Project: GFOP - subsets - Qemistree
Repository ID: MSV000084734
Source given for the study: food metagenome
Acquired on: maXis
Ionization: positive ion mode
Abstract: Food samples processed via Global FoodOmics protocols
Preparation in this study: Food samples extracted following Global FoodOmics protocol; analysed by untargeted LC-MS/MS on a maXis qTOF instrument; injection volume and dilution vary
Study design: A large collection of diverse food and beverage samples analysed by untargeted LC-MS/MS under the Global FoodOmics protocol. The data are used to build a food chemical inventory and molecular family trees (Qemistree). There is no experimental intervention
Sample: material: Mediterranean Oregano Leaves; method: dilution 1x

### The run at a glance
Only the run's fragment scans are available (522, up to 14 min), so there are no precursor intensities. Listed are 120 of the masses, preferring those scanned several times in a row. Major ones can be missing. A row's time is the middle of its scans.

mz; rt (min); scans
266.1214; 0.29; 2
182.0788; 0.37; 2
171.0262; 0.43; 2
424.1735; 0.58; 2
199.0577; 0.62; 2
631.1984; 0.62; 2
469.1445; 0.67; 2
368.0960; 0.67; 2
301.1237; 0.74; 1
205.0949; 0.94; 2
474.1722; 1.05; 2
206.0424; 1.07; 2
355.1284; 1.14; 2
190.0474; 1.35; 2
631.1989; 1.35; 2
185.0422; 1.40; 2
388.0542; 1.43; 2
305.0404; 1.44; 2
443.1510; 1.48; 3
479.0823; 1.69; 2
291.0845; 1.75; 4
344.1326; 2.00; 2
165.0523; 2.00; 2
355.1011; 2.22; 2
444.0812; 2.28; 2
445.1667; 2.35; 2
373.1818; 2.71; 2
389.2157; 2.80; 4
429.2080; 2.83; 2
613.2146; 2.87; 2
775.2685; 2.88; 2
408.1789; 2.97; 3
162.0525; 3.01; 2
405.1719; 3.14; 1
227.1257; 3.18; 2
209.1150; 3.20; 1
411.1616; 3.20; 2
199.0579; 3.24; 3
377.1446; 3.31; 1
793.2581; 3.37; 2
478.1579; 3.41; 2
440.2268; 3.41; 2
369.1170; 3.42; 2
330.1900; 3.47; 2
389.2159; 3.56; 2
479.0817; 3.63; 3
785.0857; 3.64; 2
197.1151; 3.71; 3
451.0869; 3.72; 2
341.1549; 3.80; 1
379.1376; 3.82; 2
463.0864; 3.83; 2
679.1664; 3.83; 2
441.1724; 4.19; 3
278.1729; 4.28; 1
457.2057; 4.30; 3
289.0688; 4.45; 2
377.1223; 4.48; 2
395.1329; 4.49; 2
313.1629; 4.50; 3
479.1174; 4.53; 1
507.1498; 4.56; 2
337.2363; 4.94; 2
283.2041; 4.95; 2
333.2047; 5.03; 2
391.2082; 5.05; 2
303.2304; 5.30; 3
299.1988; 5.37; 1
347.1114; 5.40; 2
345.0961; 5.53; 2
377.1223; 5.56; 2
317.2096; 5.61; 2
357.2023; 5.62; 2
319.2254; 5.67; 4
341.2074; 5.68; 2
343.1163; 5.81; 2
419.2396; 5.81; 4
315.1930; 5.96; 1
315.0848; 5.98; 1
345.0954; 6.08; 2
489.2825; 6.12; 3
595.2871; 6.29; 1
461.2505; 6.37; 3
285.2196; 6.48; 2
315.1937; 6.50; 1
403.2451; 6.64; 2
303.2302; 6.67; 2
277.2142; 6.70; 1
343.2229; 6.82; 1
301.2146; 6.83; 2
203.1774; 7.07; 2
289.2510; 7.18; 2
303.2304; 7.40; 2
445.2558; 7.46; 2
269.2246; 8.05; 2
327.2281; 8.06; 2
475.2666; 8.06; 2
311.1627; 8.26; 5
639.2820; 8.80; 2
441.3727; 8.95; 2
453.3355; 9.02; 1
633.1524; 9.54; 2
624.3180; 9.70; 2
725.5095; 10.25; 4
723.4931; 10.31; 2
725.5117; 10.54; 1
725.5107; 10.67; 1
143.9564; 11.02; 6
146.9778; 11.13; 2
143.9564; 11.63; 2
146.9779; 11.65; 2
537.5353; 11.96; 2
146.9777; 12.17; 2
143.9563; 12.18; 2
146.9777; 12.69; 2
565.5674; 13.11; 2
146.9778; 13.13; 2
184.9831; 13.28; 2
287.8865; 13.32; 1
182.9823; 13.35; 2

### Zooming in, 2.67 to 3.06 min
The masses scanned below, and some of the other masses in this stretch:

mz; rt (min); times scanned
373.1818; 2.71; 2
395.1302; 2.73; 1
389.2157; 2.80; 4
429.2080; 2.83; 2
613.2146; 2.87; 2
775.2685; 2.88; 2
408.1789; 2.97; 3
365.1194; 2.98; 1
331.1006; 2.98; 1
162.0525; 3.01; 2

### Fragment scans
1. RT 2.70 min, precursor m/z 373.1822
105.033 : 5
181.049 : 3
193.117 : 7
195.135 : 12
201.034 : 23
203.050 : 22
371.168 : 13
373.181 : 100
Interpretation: Likely formula C16H30O8 ([M+Na]+, ion C16H30NaO8+). Likely class: Fatty Acyls.
Peaks:
373.181 = C16H30NaO8+ (precursor)
203.050 = C6H12NaO6+
201.034 = C6H10NaO6+
193.117 = C10H18NaO2+
181.049 = C9H9O4+
105.033 = C7H5O+

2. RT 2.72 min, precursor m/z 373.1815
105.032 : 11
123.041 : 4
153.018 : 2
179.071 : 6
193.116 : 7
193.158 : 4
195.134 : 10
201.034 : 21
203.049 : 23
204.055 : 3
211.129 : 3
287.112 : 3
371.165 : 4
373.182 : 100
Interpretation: Likely formula C16H30O8 ([M+Na]+, ion C16H30NaO8+). Likely class: Fatty Acyls.
Peaks:
373.182 = C16H30NaO8+ (precursor)
211.129 = C10H20NaO3+
203.049 = C6H12NaO6+
201.034 = C6H10NaO6+
193.158 = C13H21O+
193.116 = C10H18NaO2+
153.018 = C7H5O4+
105.032 = C7H5O+

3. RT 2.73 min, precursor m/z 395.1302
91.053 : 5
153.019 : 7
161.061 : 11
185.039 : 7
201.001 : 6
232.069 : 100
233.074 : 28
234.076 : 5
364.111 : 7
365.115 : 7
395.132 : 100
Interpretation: Putatively Syringin (C17H24O9, [M+Na]+): COc1cc(C=CCO)cc(OC)c1OC1OC(CO)C(O)C(O)C1O Stereochemistry is not determined. (Organic oxygen compounds / Organooxygen compounds).
Peaks:
365.115 = C16H22NaO8+ (CH2O lost)
185.039 = C6H10NaO5+

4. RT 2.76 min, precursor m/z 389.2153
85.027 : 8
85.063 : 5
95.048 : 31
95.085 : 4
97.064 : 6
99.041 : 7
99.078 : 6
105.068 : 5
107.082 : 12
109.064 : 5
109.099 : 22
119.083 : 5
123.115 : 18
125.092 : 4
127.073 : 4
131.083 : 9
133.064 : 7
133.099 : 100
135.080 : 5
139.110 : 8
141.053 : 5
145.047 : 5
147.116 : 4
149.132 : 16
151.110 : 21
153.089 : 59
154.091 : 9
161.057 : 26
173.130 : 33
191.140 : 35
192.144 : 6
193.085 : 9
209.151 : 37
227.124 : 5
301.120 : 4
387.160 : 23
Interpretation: Ion formula C19H33O8+; adduct and structure open. A better scan would help confirm this.
Peaks:
227.124 = C12H19O4+
209.151 = C13H21O2+
193.085 = C11H13O3+
191.140 = C13H19O+
173.130 = C13H17+
161.057 = C10H9O2+
153.089 = C9H13O2+
151.110 = C10H15O+
149.132 = C11H17+
147.116 = C11H15+
145.047 = C6H9O4+
141.053 = C7H9O3+
139.110 = C9H15O+
135.080 = C9H11O+
133.099 = C10H13+
133.064 = C9H9O+
131.083 = C10H11+
127.073 = C7H11O2+
123.115 = C9H15+
119.083 = C9H11+
109.099 = C8H13+
109.064 = C7H9O+
105.068 = C8H9+
99.078 = C6H11O+
99.041 = C5H7O2+
97.064 = C6H9O+
95.085 = C7H11+
95.048 = C6H7O+
85.063 = C5H9O+
85.027 = C4H5O2+

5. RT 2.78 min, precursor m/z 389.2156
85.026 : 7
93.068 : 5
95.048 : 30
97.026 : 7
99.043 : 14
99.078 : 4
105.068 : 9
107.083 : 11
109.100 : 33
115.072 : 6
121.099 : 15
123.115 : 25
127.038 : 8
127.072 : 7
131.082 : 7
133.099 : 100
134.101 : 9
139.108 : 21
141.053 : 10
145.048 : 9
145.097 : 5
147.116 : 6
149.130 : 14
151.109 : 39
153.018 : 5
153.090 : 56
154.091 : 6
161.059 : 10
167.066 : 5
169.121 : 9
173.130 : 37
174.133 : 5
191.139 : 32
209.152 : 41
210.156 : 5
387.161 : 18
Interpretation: Ion formula C19H33O8+; adduct and structure open.
Peaks:
209.152 = C13H21O2+
191.139 = C13H19O+
173.130 = C13H17+
169.121 = C10H17O2+
161.059 = C10H9O2+
153.090 = C9H13O2+
153.018 = C7H5O4+
151.109 = C10H15O+
149.130 = C11H17+
147.116 = C11H15+
145.048 = C6H9O4+
141.053 = C7H9O3+
133.099 = C10H13+
127.038 = C6H7O3+
123.115 = C9H15+
121.099 = C9H13+
109.100 = C8H13+
107.083 = C8H11+
105.068 = C8H9+
99.078 = C6H11O+
99.043 = C5H7O2+
97.026 = C5H5O2+
95.048 = C6H7O+
93.068 = C7H9+
85.026 = C4H5O2+

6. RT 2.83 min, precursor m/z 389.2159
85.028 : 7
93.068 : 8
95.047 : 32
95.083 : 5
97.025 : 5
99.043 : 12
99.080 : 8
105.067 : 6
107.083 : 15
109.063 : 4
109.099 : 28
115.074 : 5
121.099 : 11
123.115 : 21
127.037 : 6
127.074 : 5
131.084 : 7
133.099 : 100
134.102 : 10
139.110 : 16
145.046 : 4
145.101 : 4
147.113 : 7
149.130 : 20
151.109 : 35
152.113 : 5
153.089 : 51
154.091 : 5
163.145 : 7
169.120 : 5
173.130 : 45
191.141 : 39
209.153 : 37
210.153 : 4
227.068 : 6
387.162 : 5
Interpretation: Likely formula C19H32O8 ([M+H]+, ion C19H33O8+).
Peaks:
209.153 = C13H21O2+
191.141 = C13H19O+
173.130 = C13H17+
169.120 = C10H17O2+
163.145 = C12H19+
153.089 = C9H13O2+
151.109 = C10H15O+
149.130 = C11H17+
145.101 = C11H13+
145.046 = C6H9O4+
139.110 = C9H15O+
133.099 = C10H13+
131.084 = C10H11+
127.074 = C7H11O2+
127.037 = C6H7O3+
123.115 = C9H15+
121.099 = C9H13+
115.074 = C6H11O2+
109.099 = C8H13+
107.083 = C8H11+
105.067 = C8H9+
99.080 = C6H11O+
99.043 = C5H7O2+
95.083 = C7H11+
95.047 = C6H7O+
93.068 = C7H9+
85.028 = C4H5O2+

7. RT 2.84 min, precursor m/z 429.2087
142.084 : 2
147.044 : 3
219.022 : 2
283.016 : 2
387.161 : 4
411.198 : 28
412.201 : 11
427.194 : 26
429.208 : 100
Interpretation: Mass differences fit H2O to 411.198, C3H6 to 387.161. Ranked ion formulas (unconfirmed): C21H33O9+, score 0.89. Top candidate: [M+H]+ of C21H32O9. Assuming C21H33O9+: fragment formulas: 411.198 C21H31O8+, 387.161 C18H27O9+, 147.044 C9H7O2+. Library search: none.

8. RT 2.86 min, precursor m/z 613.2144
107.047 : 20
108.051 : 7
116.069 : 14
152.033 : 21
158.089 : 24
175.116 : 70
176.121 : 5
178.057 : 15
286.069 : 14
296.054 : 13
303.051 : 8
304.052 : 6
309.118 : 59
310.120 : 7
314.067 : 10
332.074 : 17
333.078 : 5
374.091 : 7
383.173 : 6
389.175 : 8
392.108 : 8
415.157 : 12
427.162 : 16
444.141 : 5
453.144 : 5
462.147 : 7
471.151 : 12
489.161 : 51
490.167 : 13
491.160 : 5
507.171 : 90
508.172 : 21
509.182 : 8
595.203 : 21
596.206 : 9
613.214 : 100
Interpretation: Mass differences fit H2O to 595.203. Ranked ion formulas (unconfirmed): C32H32F3N2O7+, score 0.83; C34H33N2O9+, score 0.12. Top candidate: [M+H]+ of C32H31F3N2O7. Assuming C32H32F3N2O7+: peaks explained: 595.203 C32H30F3N2O6+, 332.074 C16H14NO7+, 116.069 C5H10NO2+, 107.047 C7H7O+. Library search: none.

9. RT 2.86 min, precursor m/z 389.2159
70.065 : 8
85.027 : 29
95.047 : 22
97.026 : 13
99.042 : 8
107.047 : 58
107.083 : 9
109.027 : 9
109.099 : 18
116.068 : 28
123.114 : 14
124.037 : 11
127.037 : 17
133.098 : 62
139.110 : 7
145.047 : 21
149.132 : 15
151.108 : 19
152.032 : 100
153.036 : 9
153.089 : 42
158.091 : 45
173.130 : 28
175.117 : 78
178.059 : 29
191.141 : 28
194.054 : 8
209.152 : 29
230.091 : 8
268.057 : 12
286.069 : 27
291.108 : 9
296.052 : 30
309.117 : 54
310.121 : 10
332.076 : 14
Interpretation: Likely formula C19H32O8 ([M+H]+, ion C19H33O8+). A better scan would help confirm this.
Peaks:
209.152 = C13H21O2+
191.141 = C13H19O+
173.130 = C13H17+
153.089 = C9H13O2+
149.132 = C11H17+
145.047 = C6H9O4+
139.110 = C9H15O+
133.098 = C10H13+
127.037 = C6H7O3+
123.114 = C9H15+
109.099 = C8H13+
109.027 = C6H5O2+
107.083 = C8H11+
107.047 = C7H7O+
99.042 = C5H7O2+
97.026 = C5H5O2+
95.047 = C6H7O+
85.027 = C4H5O2+

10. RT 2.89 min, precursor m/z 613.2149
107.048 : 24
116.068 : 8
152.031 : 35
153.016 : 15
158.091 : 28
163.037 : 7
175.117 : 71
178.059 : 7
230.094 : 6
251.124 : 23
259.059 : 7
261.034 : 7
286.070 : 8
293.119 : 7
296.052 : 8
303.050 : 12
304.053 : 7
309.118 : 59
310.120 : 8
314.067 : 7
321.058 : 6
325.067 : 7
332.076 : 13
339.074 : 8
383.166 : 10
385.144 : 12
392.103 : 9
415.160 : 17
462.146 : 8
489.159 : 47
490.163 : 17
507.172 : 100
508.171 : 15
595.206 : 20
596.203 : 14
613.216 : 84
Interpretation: Small ions: 116.068 C5H10NO2+. Ranked ion formulas (unconfirmed): C34H33N2O9+, score 0.19. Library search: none.

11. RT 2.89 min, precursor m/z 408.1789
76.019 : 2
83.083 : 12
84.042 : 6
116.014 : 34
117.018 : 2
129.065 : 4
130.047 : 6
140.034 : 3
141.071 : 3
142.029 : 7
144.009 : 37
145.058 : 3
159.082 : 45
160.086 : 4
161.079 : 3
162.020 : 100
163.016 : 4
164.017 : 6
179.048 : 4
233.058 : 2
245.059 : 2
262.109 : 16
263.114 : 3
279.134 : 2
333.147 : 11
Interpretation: Likely formula C16H29N3O7S ([M+H]+, ion C16H30N3O7S+). Likely class: Carboxylic acids and derivatives.
Peaks:
333.147 = C14H25N2O5S+ (C2H5NO2 lost)
262.109 = C11H20NO4S+
164.017 = C4H6NO6+
162.020 = C5H8NO3S+
159.082 = C8H15OS+
144.009 = C5H6NO2S+
130.047 = C5H8NO3+
116.014 = C4H6NOS+
84.042 = C4H6NO+
83.083 = C6H11+

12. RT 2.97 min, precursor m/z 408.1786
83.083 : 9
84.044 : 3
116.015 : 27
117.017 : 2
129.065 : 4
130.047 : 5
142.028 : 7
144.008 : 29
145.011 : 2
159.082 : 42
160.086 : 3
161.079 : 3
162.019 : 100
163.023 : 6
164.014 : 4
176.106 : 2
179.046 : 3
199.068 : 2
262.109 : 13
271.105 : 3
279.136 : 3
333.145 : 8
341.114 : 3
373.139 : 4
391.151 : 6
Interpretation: Likely formula C16H29N3O7S ([M+H]+, ion C16H30N3O7S+). Likely class: Carboxylic acids and derivatives.
Peaks:
391.151 = C16H27N2O7S+ (NH3 lost)
373.139 = C16H25N2O6S+ (H2O + NH3 lost)
333.145 = C14H25N2O5S+ (C2H5NO2 lost)
262.109 = C11H20NO4S+
164.014 = C8H6NOS+
162.019 = C5H8NO3S+
159.082 = C8H15OS+
144.008 = C5H6NO2S+
130.047 = C5H8NO3+
116.015 = C4H6NOS+
83.083 = C6H11+

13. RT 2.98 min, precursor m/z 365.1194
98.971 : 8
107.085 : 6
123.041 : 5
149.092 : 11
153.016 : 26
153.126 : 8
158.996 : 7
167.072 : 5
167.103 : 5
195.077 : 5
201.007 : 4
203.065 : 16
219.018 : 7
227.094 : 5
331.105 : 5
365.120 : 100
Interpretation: Ion formula probably C16H22NaO8+.
Peaks:
365.120 = C16H22NaO8+ (precursor)
203.065 = C10H12NaO3+
167.103 = C8H16NaO2+
153.126 = C10H17O+
153.016 = C7H5O4+
149.092 = C8H14NaO+
123.041 = C5H8NaO2+
107.085 = C8H11+

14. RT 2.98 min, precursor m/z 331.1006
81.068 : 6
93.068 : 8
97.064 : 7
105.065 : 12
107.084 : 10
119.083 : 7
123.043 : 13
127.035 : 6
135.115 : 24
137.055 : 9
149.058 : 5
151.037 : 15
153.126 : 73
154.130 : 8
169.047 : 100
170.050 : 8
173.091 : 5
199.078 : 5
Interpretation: Likely formula C14H18O9 ([M+H]+, ion C14H19O9+). Likely class: Organooxygen compounds.
Peaks:
199.078 = C6H15O7+
169.047 = C8H9O4+
153.126 = C10H17O+
151.037 = C8H7O3+
149.058 = C9H9O2+
135.115 = C10H15+
123.043 = C7H7O2+
119.083 = C9H11+
107.084 = C8H11+
97.064 = C6H9O+
93.068 = C7H9+
81.068 = C6H9+
Ranked candidates for C14H18O9 [M+H]+:
Phloracetophenone 4'-O-glucoside, CC(=O)c1c(O)cc(OC2OC(CO)C(O)C(O)C2O)cc1O (8%)
Myrciaphenone A, CC(=O)c1c(O)cc(O)cc1OC1OC(CO)C(O)C(O)C1O (6%)
other (86%)

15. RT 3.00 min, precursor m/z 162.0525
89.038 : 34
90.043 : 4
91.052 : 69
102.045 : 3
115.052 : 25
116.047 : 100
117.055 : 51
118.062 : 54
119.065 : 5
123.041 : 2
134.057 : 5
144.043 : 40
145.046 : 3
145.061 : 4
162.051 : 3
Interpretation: Ion formula C9H8NO2+; adduct and structure open. Likely class: Indoles and derivatives.
Peaks:
144.043 = C9H6NO+ (H2O lost)
134.057 = C8H8NO+ (CO lost)
118.062 = C8H8N+ (CO2 lost)
116.047 = C8H6N+ (CH2O2 lost)
91.052 = C7H7+ (C2HNO2 lost)
89.038 = C7H5+ (C2H3NO2 lost)

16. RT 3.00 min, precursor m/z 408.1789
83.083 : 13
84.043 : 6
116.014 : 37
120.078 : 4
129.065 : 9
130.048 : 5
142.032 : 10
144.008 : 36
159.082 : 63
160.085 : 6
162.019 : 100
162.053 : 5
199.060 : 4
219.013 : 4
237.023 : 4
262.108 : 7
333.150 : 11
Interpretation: Likely formula C16H29N3O7S ([M+H]+, ion C16H30N3O7S+). Likely class: Carboxylic acids and derivatives.
Peaks:
262.108 = C11H20NO4S+
162.053 = C9H8NO2+
162.019 = C5H8NO3S+
159.082 = C8H15OS+
130.048 = C5H8NO3+
129.065 = C5H9N2O2+
116.014 = C4H6NOS+
84.043 = C4H6NO+
83.083 = C6H11+

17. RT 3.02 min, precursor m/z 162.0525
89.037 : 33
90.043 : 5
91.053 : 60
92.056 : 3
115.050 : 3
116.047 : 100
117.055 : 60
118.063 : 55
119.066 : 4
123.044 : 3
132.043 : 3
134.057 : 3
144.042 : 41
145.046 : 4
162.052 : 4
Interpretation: Ion formula C9H8NO2+; adduct and structure open. Likely class: Indoles and derivatives.
Peaks:
162.052 = C9H8NO2+ (precursor)
144.042 = C9H6NO+ (H2O lost)
118.063 = C8H8N+ (CO2 lost)
116.047 = C8H6N+ (CH2O2 lost)
91.053 = C7H7+ (C2HNO2 lost)
89.037 = C7H5+ (C2H3NO2 lost)

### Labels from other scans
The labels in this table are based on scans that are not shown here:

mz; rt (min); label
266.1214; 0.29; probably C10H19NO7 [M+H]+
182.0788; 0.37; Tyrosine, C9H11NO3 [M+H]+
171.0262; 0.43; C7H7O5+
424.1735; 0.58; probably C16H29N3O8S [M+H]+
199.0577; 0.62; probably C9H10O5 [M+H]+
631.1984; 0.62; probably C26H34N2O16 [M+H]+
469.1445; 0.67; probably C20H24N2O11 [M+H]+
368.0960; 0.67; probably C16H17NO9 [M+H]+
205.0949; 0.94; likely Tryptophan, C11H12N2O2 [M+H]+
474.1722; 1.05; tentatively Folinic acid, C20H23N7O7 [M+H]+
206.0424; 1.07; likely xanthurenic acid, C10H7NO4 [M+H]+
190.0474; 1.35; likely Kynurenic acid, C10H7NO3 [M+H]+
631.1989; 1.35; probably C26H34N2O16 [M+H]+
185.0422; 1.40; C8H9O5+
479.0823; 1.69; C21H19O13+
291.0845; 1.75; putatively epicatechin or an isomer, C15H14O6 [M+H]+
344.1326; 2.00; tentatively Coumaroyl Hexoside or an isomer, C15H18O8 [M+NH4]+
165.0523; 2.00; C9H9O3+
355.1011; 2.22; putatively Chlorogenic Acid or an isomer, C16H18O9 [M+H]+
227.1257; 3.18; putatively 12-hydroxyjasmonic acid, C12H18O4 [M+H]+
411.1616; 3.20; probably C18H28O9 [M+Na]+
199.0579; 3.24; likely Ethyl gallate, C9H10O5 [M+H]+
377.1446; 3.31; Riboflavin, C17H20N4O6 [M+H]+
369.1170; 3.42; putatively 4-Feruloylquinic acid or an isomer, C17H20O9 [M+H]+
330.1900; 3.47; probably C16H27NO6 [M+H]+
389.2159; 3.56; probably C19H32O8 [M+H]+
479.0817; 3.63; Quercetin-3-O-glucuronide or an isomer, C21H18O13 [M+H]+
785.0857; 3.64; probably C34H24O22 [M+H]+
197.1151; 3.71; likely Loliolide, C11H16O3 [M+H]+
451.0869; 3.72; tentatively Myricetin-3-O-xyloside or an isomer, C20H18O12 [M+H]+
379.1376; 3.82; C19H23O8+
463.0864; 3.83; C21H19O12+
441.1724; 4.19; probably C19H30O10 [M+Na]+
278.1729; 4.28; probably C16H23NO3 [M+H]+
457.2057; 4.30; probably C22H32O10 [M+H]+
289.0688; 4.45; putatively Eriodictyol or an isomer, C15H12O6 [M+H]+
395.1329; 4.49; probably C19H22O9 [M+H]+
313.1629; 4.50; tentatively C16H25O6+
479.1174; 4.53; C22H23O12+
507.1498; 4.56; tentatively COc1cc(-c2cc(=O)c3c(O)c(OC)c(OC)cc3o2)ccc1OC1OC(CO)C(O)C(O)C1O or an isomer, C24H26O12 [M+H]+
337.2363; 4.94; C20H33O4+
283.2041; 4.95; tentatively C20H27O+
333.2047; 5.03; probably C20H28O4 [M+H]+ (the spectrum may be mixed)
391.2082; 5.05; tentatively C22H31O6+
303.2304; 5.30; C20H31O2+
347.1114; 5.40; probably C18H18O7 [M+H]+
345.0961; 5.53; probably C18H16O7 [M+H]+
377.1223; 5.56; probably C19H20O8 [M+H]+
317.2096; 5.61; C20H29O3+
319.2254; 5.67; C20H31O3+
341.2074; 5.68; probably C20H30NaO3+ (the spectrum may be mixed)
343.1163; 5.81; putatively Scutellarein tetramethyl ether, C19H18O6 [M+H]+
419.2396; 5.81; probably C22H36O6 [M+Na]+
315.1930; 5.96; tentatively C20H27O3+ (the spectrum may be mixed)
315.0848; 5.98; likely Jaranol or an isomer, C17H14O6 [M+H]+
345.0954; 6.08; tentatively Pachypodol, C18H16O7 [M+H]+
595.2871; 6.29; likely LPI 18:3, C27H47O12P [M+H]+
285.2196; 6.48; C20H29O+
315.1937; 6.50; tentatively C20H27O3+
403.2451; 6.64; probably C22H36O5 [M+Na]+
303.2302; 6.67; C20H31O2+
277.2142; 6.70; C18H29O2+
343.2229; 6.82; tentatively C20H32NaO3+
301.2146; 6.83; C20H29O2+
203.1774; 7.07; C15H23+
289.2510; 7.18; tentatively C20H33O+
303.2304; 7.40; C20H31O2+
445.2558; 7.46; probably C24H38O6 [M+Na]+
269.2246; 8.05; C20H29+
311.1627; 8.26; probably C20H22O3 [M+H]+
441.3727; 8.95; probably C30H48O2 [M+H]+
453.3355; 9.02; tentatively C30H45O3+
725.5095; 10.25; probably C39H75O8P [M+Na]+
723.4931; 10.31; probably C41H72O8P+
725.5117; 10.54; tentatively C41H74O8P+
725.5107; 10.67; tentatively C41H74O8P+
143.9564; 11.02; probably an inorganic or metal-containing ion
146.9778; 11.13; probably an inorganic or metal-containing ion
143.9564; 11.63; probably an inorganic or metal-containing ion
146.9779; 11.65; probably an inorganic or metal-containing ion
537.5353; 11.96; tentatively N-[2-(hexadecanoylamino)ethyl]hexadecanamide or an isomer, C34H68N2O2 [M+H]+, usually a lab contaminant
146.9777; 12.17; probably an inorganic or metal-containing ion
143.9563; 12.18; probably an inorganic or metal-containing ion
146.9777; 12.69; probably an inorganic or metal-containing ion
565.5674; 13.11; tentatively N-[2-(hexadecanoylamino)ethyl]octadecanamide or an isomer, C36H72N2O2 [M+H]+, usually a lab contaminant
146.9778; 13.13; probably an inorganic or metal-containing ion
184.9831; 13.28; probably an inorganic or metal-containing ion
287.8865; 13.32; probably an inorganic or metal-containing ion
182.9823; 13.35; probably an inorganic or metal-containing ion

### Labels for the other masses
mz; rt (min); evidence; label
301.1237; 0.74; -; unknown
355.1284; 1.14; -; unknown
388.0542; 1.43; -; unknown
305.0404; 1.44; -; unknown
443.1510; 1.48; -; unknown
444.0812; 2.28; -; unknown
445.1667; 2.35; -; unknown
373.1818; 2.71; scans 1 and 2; probably C16H30O8 [M+Na]+
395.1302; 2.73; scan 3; putatively Syringin or an isomer, C17H24O9 [M+Na]+
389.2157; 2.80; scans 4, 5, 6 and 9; probably C19H32O8 [M+H]+
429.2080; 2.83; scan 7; unknown
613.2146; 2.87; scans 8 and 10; unknown
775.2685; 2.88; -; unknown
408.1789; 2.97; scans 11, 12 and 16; probably C16H29N3O7S [M+H]+
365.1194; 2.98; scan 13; tentatively C16H22NaO8+
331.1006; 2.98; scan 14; probably C14H18O9 [M+H]+
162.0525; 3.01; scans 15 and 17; C9H8NO2+
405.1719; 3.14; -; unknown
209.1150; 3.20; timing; probably [M+H-H2O]+ of the molecule that gives 227.1257 (putatively 12-hydroxyjasmonic acid)
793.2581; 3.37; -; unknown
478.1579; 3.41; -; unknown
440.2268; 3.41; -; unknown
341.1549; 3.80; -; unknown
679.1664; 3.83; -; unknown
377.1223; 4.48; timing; probably [M+H-H2O]+ of the molecule that gives 395.1329 (C19H22O9)
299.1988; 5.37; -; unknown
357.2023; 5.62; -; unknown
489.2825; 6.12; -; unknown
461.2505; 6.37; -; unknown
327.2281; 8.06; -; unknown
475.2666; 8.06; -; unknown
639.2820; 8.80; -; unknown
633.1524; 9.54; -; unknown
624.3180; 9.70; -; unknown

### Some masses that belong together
- At 3.18 min, 2 masses probably come from one molecule, putatively 12-hydroxyjasmonic acid (C12H18O4): 227.1257 [M+H]+ and 209.1150 [M+H-H2O]+.
- At 4.49 min, 2 masses probably come from one molecule, C19H22O9: 395.1329 [M+H]+ and 377.1223 [M+H-H2O]+.